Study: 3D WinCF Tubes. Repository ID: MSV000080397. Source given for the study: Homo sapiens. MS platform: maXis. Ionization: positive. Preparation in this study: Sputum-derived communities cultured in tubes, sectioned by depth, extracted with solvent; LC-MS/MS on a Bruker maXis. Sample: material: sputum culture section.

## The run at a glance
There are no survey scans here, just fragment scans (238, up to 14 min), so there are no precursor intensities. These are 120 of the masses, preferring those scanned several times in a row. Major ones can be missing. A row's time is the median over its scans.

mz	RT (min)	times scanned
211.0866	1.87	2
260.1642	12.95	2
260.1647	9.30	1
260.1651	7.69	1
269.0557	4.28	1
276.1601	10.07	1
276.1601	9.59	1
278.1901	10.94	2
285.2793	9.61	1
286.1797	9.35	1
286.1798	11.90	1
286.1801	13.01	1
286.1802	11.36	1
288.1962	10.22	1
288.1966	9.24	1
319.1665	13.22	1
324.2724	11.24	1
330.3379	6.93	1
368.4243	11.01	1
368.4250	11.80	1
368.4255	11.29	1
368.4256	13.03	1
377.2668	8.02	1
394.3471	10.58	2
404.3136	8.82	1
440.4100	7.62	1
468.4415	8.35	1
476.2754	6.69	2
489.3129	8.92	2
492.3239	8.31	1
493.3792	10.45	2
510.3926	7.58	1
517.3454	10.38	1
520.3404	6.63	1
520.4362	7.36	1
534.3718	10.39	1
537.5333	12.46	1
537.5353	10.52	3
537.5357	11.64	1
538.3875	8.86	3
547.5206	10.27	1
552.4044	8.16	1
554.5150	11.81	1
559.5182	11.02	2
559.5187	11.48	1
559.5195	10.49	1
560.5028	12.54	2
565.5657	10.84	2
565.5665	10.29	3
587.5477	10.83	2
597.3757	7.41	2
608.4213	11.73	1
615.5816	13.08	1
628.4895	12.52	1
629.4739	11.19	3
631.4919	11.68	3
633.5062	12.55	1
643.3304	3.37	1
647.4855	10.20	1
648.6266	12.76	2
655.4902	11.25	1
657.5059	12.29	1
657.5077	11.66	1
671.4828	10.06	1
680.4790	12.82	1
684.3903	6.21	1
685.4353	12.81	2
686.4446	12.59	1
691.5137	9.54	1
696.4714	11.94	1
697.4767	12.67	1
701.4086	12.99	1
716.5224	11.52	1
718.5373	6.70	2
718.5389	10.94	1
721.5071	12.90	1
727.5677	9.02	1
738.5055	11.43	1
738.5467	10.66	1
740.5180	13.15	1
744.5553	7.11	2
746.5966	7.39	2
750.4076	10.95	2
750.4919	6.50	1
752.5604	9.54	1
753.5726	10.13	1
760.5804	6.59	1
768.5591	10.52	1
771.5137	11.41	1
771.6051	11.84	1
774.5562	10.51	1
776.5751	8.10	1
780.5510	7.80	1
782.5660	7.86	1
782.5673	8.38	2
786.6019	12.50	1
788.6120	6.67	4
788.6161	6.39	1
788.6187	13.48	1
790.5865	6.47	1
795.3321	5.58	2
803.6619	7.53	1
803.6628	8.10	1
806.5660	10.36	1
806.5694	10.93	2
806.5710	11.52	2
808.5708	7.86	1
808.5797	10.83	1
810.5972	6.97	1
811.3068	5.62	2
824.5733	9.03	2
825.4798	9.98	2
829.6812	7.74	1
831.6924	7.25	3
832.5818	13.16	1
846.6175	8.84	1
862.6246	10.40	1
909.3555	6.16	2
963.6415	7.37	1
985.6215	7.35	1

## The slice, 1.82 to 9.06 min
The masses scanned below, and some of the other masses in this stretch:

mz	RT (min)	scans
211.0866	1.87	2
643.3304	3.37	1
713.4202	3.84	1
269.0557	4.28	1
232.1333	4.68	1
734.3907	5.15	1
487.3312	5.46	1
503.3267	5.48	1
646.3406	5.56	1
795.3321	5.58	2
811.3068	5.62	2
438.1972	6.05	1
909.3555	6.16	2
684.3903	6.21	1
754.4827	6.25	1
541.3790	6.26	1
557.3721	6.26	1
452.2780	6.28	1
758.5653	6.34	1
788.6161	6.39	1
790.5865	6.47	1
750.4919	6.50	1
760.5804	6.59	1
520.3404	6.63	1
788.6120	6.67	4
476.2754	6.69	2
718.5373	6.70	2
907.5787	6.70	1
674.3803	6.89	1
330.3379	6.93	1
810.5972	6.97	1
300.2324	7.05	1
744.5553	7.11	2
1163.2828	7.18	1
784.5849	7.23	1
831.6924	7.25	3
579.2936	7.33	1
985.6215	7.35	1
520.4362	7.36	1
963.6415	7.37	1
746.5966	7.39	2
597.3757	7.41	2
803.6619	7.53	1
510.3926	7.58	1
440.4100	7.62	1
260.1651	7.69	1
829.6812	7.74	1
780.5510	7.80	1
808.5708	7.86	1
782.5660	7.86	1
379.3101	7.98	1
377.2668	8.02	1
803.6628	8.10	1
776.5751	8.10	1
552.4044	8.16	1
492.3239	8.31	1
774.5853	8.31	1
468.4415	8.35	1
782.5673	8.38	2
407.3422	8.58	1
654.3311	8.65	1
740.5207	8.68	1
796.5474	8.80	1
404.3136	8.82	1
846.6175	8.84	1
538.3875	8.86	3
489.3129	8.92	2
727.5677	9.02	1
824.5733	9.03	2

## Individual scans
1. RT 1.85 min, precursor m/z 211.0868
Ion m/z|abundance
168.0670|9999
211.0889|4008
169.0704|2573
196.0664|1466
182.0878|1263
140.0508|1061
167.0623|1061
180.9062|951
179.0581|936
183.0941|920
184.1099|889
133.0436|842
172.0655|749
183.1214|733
Ion C13H11N2O+, likely [M+H]+ of C13H10N2O; structure open. Confidence 0.86.
Candidates, with the chance of each: Pyocyanin, C[n+]1c2ccccc2nc2c([O-])cccc21 as [M+H]+ (0.30); 1-Methoxyphenazine, COc1cccc2nc3ccccc3nc12 as [M+H]+ (0.09); C[n+]1c2ccccc2nc2cc(O)ccc21 as [M]+ (0.06); other (0.55)

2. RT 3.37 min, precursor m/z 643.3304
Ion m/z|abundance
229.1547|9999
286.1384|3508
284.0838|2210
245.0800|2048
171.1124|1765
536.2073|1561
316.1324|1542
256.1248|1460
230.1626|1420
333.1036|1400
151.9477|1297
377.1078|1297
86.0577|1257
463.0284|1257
Ion C28H47N6O11+, likely [M+H]+ of C28H46N6O11; structure open. Confidence 0.86. Class: Polypeptides. This scan alone may not settle the call.
Annotated peaks: 377.1078 C15H21O11+; 286.1384 C12H20N3O5+; 284.0838 C6H14N5O8+; 256.1248 C6H18N5O6+; 230.1626 C14H20N3+; 229.1547 C11H21N2O3+; 171.1124 C8H15N2O2+

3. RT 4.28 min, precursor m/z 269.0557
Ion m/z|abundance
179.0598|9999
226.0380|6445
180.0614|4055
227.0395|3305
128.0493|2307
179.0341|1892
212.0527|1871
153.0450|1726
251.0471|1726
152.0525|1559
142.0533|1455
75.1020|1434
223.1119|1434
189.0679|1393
Tentatively Phenazine-1,6-dicarboxylic acid, O=C(O)c1cccc2nc3c(C(=O)O)cccc3nc12 or a related isomer (C14H8N2O4, [M+H]+).

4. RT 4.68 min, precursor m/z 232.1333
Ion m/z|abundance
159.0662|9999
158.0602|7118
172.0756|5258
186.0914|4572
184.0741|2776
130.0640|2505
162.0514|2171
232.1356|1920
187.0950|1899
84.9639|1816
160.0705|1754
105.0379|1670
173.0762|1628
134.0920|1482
Ion C14H18NO2+, likely [M+H]+ of C14H17NO2; structure open. Confidence 0.79.
Annotated peaks: 186.0914 C12H12NO+ (loss of C2H6O); 172.0756 C11H10NO+ (loss of C3H8O); 158.0602 C10H8NO+ (loss of C4H10O); 130.0640 C9H8N+ (loss of C5H10O2)

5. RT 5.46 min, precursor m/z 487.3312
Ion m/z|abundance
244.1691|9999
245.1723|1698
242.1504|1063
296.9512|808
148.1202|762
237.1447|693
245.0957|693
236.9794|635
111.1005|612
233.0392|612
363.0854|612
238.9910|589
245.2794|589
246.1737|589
Ion formula probably C32H43N2O2+. Confidence 0.50.
Annotated peaks: 245.0957 C18H13O+; 244.1691 C16H22NO+

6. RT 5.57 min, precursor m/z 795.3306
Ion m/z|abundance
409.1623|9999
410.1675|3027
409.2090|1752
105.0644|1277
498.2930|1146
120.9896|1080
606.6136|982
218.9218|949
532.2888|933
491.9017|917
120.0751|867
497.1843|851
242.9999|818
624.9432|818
Ion formula probably C44H52NaO12+. This ion alone may not settle the call. Confidence 0.65.
Annotated peaks: 120.9896 C4H2NaO3+

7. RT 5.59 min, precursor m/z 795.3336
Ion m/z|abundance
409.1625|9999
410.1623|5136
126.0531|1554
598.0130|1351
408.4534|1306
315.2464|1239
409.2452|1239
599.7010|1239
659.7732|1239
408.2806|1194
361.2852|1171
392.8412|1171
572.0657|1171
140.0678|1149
Ion formula probably C44H52NaO12+. This ion alone may not settle the call. Confidence 0.72.

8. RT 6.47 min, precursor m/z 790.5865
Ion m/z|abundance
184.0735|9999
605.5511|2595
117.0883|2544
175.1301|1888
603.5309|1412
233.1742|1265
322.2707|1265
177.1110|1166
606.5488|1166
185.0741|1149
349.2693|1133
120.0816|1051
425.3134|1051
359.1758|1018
Fragments with one fitting formula: 120.0816 C8H10N+. Formula: undetermined. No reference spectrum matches.

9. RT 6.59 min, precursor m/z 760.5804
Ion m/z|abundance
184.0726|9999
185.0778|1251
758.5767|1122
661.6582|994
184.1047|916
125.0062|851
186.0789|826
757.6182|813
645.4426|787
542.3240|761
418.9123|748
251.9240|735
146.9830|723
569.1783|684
Probably PC 34:1, C42H82NO8P, as [M+H]+. Confidence 0.74.
Annotated peaks: 645.4426 C35H66O8P+ (loss of C7H17N); 146.9830 C4H4O4P+

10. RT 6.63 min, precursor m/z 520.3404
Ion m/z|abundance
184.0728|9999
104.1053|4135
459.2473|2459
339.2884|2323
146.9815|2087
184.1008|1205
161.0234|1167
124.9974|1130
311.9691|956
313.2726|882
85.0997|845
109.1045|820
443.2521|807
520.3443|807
Tentatively the lipid LPC 18:2 (C26H50NO7P, [M+H]+). Confidence 0.52.
Annotated peaks: 443.2521 C23H40O6P+; 339.2884 C21H39O3+ (loss of C5H12NO4P); 313.2726 C19H37O3+; 161.0234 C9H5O3+; 104.1053 C5H14NO+; 85.0997 C6H13+

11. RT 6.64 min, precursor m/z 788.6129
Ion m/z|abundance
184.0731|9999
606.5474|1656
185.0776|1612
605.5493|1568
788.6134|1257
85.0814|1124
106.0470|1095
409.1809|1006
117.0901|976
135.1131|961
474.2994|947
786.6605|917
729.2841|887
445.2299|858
Probably PC 36:1, C44H86NO8P, as [M+H]+. Confidence 0.74.
Annotated peaks: 788.6134 precursor; 605.5493 C39H73O4+ (loss of C5H14NO4P); 474.2994 C24H45NO6P+; 117.0901 C6H13O2+

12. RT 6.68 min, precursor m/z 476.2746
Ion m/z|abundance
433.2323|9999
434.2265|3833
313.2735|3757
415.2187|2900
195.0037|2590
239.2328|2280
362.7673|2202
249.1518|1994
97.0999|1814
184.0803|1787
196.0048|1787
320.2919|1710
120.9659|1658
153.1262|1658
Tentatively the lipid LPE 16:0 (C21H44NO7P, [M+Na]+).

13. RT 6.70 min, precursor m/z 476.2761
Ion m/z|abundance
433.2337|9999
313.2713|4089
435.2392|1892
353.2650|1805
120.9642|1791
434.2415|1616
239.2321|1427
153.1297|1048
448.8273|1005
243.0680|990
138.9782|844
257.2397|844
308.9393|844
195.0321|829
Tentatively the lipid LPE 16:0 (C21H44NO7P, [M+Na]+). Confidence 0.63.
Annotated peaks: 433.2337 C19H39NaO7P+ (loss of C2H5N); 353.2650 C19H38NaO4+ (loss of C2H6NO3P); 313.2713 C19H37O3+ (loss of C2H7NNaO4P); 138.9782 C2H4O5P+

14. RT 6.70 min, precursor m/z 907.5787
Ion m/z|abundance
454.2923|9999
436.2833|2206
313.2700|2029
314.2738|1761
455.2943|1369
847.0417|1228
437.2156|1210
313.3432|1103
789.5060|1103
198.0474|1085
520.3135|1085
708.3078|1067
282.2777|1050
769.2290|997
Elutes with scan 12, and the two masses fit one molecule, C21H44NO7P, as [M+Na]+ there and [2M+H]+ here. That would make the ion C42H89N2O14P2+.
Annotated peaks: 313.3432 C21H45O+; 313.2700 C19H37O3+; 282.2777 C18H36NO+

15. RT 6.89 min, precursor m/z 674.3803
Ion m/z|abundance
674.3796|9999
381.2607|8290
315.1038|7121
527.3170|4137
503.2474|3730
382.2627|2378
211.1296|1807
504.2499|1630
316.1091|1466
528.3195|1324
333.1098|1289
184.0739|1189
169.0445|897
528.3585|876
Ion formula probably C32H58NaO13+. The selected precursor is its M+1 isotope peak. Confidence 0.61.

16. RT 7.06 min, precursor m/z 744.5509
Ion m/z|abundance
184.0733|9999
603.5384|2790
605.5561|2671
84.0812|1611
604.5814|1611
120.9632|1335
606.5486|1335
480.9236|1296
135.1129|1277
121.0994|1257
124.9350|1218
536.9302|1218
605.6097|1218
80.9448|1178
Ion formula probably C41H79NO8P+.

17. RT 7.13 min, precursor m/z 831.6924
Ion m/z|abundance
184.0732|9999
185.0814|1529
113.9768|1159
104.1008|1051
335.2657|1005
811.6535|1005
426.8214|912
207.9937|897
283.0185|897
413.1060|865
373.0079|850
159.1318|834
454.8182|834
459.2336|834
Tentatively the lipid SM 42:0;O4 (C47H97N2O8P, [M+H-H2O]+). Confidence 0.57.
Annotated peaks: 185.0814 C9H13O4+

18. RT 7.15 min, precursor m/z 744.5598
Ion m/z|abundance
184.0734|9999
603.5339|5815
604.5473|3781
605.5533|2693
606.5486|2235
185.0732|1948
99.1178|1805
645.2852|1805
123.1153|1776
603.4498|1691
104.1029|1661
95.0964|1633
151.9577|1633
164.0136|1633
Ion formula probably C41H79NO8P+. This scan alone may not settle the call. Confidence 0.70.
Annotated peaks: 605.5533 C39H73O4+ (loss of C2H6NO4P); 603.5339 C39H71O4+ (loss of C2H8NO4P); 123.1153 C9H15+; 99.1178 C7H15+

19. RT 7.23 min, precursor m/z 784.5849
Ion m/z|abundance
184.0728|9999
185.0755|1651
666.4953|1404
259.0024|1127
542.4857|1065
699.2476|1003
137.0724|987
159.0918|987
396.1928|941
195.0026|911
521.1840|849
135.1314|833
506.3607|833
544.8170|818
Probably PC 36:3, C44H82NO8P, as [M+H]+. Confidence 0.74.
Annotated peaks: 506.3607 C26H53NO6P+

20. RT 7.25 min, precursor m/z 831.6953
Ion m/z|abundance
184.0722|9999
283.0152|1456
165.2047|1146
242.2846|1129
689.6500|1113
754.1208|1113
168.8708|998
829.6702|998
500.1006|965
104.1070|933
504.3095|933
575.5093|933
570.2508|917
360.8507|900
Ion formula probably C47H96N2O7P+. Confidence 0.74.
Annotated peaks: 242.2846 C16H36N+; 104.1070 C5H14NO+

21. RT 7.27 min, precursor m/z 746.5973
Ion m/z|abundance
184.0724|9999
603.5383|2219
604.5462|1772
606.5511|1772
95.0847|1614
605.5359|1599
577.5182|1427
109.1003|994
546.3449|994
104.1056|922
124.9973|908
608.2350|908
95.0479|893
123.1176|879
Fragments with one fitting formula: 123.1176 C9H15+, 104.1056 C5H14NO+. Formula: undetermined. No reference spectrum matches.

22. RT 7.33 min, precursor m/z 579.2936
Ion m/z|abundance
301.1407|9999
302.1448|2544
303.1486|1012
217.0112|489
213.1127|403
Ion formula probably C32H44NaO8+. This scan alone may not settle the call. Confidence 0.70.
Annotated peaks: 213.1127 C11H17O4+

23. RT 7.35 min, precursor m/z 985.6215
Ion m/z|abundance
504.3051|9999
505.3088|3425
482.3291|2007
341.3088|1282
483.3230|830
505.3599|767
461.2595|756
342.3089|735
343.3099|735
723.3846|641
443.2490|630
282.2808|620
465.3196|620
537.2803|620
Ion formula probably C46H96N2NaO14P2+. This scan alone may not settle the call. Confidence 0.69.

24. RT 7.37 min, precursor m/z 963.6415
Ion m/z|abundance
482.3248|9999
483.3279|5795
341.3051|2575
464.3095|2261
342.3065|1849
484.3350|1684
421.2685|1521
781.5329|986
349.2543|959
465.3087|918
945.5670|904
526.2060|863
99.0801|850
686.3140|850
Ion formula probably C46H97N2O14P2+. This scan alone may not settle the call. Confidence 0.66.
Annotated peaks: 99.0801 C6H11O+

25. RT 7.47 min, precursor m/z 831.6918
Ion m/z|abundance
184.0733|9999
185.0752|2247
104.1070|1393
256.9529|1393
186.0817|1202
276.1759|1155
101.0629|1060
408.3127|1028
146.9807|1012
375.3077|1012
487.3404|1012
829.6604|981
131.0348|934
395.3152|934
Ion formula probably C47H96N2O7P+.
Annotated peaks: 276.1759 C20H22N+; 131.0348 C5H7O4+; 104.1070 C5H14NO+

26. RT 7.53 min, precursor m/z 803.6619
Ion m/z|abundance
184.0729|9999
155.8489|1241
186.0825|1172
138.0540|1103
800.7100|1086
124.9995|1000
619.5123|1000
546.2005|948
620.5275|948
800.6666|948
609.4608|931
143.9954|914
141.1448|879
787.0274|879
Ion formula probably C45H92N2O7P+.
Annotated peaks: 619.5123 C34H72N2O5P+ (loss of C11H20O2); 609.4608 C31H66N2O7P+ (loss of C14H26); 138.0540 C7H8NO2+; 124.9995 C2H6O4P+

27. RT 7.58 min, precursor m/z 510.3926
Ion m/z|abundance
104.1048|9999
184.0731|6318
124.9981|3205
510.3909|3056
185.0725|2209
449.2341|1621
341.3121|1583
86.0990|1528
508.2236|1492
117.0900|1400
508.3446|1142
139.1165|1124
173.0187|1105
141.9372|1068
Ion formula C26H57NO6P+; adduct and structure open.

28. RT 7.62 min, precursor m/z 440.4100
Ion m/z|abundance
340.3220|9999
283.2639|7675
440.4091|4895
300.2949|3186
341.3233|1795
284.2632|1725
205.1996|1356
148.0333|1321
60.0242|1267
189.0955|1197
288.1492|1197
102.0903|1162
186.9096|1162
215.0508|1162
Ion formula probably C27H54NO3+. Confidence 0.65.
Annotated peaks: 440.4091 precursor; 340.3220 C21H42NO2+ (loss of C6H12O); 283.2639 C18H35O2+ (loss of C9H19NO); 102.0903 C5H12NO+

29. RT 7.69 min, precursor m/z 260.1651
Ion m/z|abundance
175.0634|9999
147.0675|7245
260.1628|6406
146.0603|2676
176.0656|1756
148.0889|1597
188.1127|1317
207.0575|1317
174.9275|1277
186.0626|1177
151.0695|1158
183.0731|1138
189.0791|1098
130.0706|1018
Tentatively 2-heptyl-3-hydroxy-4(1H)-Quinolone, CCCCCCCc1nc2ccccc2c(O)c1O (C16H21NO2, [M+H]+). Confidence 0.54. Class: Quinolines and derivatives.
Annotated peaks: 260.1628 precursor; 146.0603 C9H8NO+ (loss of C7H14O)
Candidates for C16H21NO2 [M+H]+, with the chance of each: 2-heptyl-3-hydroxy-4(1H)-Quinolone, CCCCCCCc1nc2ccccc2c(O)c1O (0.54); other (0.46)

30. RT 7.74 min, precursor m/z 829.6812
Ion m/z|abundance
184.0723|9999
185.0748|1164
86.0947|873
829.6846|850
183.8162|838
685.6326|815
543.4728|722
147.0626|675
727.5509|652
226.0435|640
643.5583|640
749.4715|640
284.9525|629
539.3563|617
Ion C47H94N2O7P+, likely [M+H]+ of C47H93N2O7P; structure open. Confidence 0.70.

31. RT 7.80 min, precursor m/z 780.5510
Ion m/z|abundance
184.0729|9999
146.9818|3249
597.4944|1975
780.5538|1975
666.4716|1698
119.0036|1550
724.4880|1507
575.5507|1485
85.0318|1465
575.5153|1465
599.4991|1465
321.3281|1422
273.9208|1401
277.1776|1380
Tentatively the lipid PC 36:5 (C44H78NO8P, [M+H]+). Confidence 0.57.
Annotated peaks: 724.4880 C40H71NO8P+ (loss of C4H8); 599.4991 C39H67O4+ (loss of C5H12NO4P); 277.1776 C17H25O3+

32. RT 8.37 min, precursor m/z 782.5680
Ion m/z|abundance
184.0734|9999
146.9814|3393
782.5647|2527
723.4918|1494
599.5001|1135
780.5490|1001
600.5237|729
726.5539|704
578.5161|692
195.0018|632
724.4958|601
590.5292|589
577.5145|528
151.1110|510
Probably PC 36:4, C44H80NO8P, as [M+H]+. Confidence 0.74.
Annotated peaks: 782.5647 precursor; 723.4918 C41H72O8P+ (loss of C3H9N); 599.5001 C39H67O4+ (loss of C5H14NO4P); 577.5145 C37H69O4+; 151.1110 C10H15O+

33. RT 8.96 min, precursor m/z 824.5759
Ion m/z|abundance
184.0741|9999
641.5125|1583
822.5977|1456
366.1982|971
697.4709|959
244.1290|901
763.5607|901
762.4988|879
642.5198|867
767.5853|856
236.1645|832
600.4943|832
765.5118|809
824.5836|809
Probably PC 38:5;O, C46H82NO9P, as [M+H]+. Confidence 0.74.
Annotated peaks: 824.5836 precursor; 763.5607 C45H80O7P+ (loss of CH3NO2); 762.4988 C43H73NO8P+; 600.4943 C38H66NO4+; 244.1290 C8H23NO5P+; 236.1645 C14H22NO2+

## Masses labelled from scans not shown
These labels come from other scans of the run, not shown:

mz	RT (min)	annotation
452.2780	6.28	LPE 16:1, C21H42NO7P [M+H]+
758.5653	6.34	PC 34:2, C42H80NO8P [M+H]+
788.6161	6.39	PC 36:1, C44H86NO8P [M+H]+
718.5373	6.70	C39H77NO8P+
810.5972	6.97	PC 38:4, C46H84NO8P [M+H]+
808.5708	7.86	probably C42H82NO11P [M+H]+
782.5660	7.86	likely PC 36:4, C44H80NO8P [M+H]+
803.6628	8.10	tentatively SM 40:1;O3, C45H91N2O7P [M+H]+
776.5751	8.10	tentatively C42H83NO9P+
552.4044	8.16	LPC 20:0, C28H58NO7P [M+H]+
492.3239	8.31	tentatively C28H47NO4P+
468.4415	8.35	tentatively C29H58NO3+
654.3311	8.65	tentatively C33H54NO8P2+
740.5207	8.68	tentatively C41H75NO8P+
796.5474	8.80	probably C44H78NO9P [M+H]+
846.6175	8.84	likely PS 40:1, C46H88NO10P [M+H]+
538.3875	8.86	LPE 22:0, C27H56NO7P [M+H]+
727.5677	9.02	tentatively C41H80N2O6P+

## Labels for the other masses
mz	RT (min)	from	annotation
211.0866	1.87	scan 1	probably C13H10N2O [M+H]+
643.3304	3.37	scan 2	probably C28H46N6O11 [M+H]+
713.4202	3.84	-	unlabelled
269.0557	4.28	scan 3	tentatively Phenazine-1,6-dicarboxylic acid or an isomer, C14H8N2O4 [M+H]+
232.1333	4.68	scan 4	probably C14H17NO2 [M+H]+
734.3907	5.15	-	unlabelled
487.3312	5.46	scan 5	tentatively C32H43N2O2+
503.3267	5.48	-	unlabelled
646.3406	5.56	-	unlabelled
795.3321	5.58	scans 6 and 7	tentatively C44H52NaO12+
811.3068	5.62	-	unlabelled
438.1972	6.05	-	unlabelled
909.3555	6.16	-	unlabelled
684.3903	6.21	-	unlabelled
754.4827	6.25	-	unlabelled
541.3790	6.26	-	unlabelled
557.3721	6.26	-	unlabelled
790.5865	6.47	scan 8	unlabelled
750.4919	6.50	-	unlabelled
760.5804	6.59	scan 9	likely PC 34:1, C42H82NO8P [M+H]+
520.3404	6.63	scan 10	tentatively LPC 18:2, C26H50NO7P [M+H]+
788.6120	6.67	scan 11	likely PC 36:1, C44H86NO8P [M+H]+
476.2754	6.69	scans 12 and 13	tentatively LPE 16:0, C21H44NO7P [M+Na]+
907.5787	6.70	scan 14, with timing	probably [2M+H]+ of the molecule that gives 476.2754 (tentatively LPE 16:0)
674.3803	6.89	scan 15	perhaps an isotope peak of C32H58NaO13+
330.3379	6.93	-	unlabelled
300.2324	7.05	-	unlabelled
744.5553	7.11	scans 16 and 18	tentatively C41H79NO8P+
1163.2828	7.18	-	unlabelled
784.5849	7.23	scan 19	likely PC 36:3, C44H82NO8P [M+H]+
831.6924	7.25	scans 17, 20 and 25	tentatively SM 42:0;O4, C47H97N2O8P [M+H-H2O]+
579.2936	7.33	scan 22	tentatively C32H44NaO8+
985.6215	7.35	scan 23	tentatively C46H96N2NaO14P2+
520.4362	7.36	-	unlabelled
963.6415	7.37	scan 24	tentatively C46H97N2O14P2+
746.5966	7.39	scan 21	unlabelled
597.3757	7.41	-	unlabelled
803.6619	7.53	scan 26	tentatively C45H92N2O7P+
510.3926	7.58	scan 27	probably C26H57NO6P+
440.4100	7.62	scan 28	tentatively C27H54NO3+
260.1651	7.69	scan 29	tentatively 2-heptyl-3-hydroxy-4(1H)-Quinolone, C16H21NO2 [M+H]+
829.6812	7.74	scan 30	probably C47H93N2O7P [M+H]+
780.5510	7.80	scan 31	tentatively PC 36:5, C44H78NO8P [M+H]+
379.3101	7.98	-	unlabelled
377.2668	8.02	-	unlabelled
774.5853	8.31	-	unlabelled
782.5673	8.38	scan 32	likely PC 36:4, C44H80NO8P [M+H]+
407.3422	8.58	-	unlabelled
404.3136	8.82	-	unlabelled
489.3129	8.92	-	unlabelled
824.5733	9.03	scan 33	likely PC 38:5;O, C46H82NO9P [M+H]+

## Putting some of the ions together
- At 6.69 min, 2 masses probably come from one molecule, tentatively LPE 16:0 (C21H44NO7P): 476.2754 [M+Na]+ and 907.5787 [2M+H]+.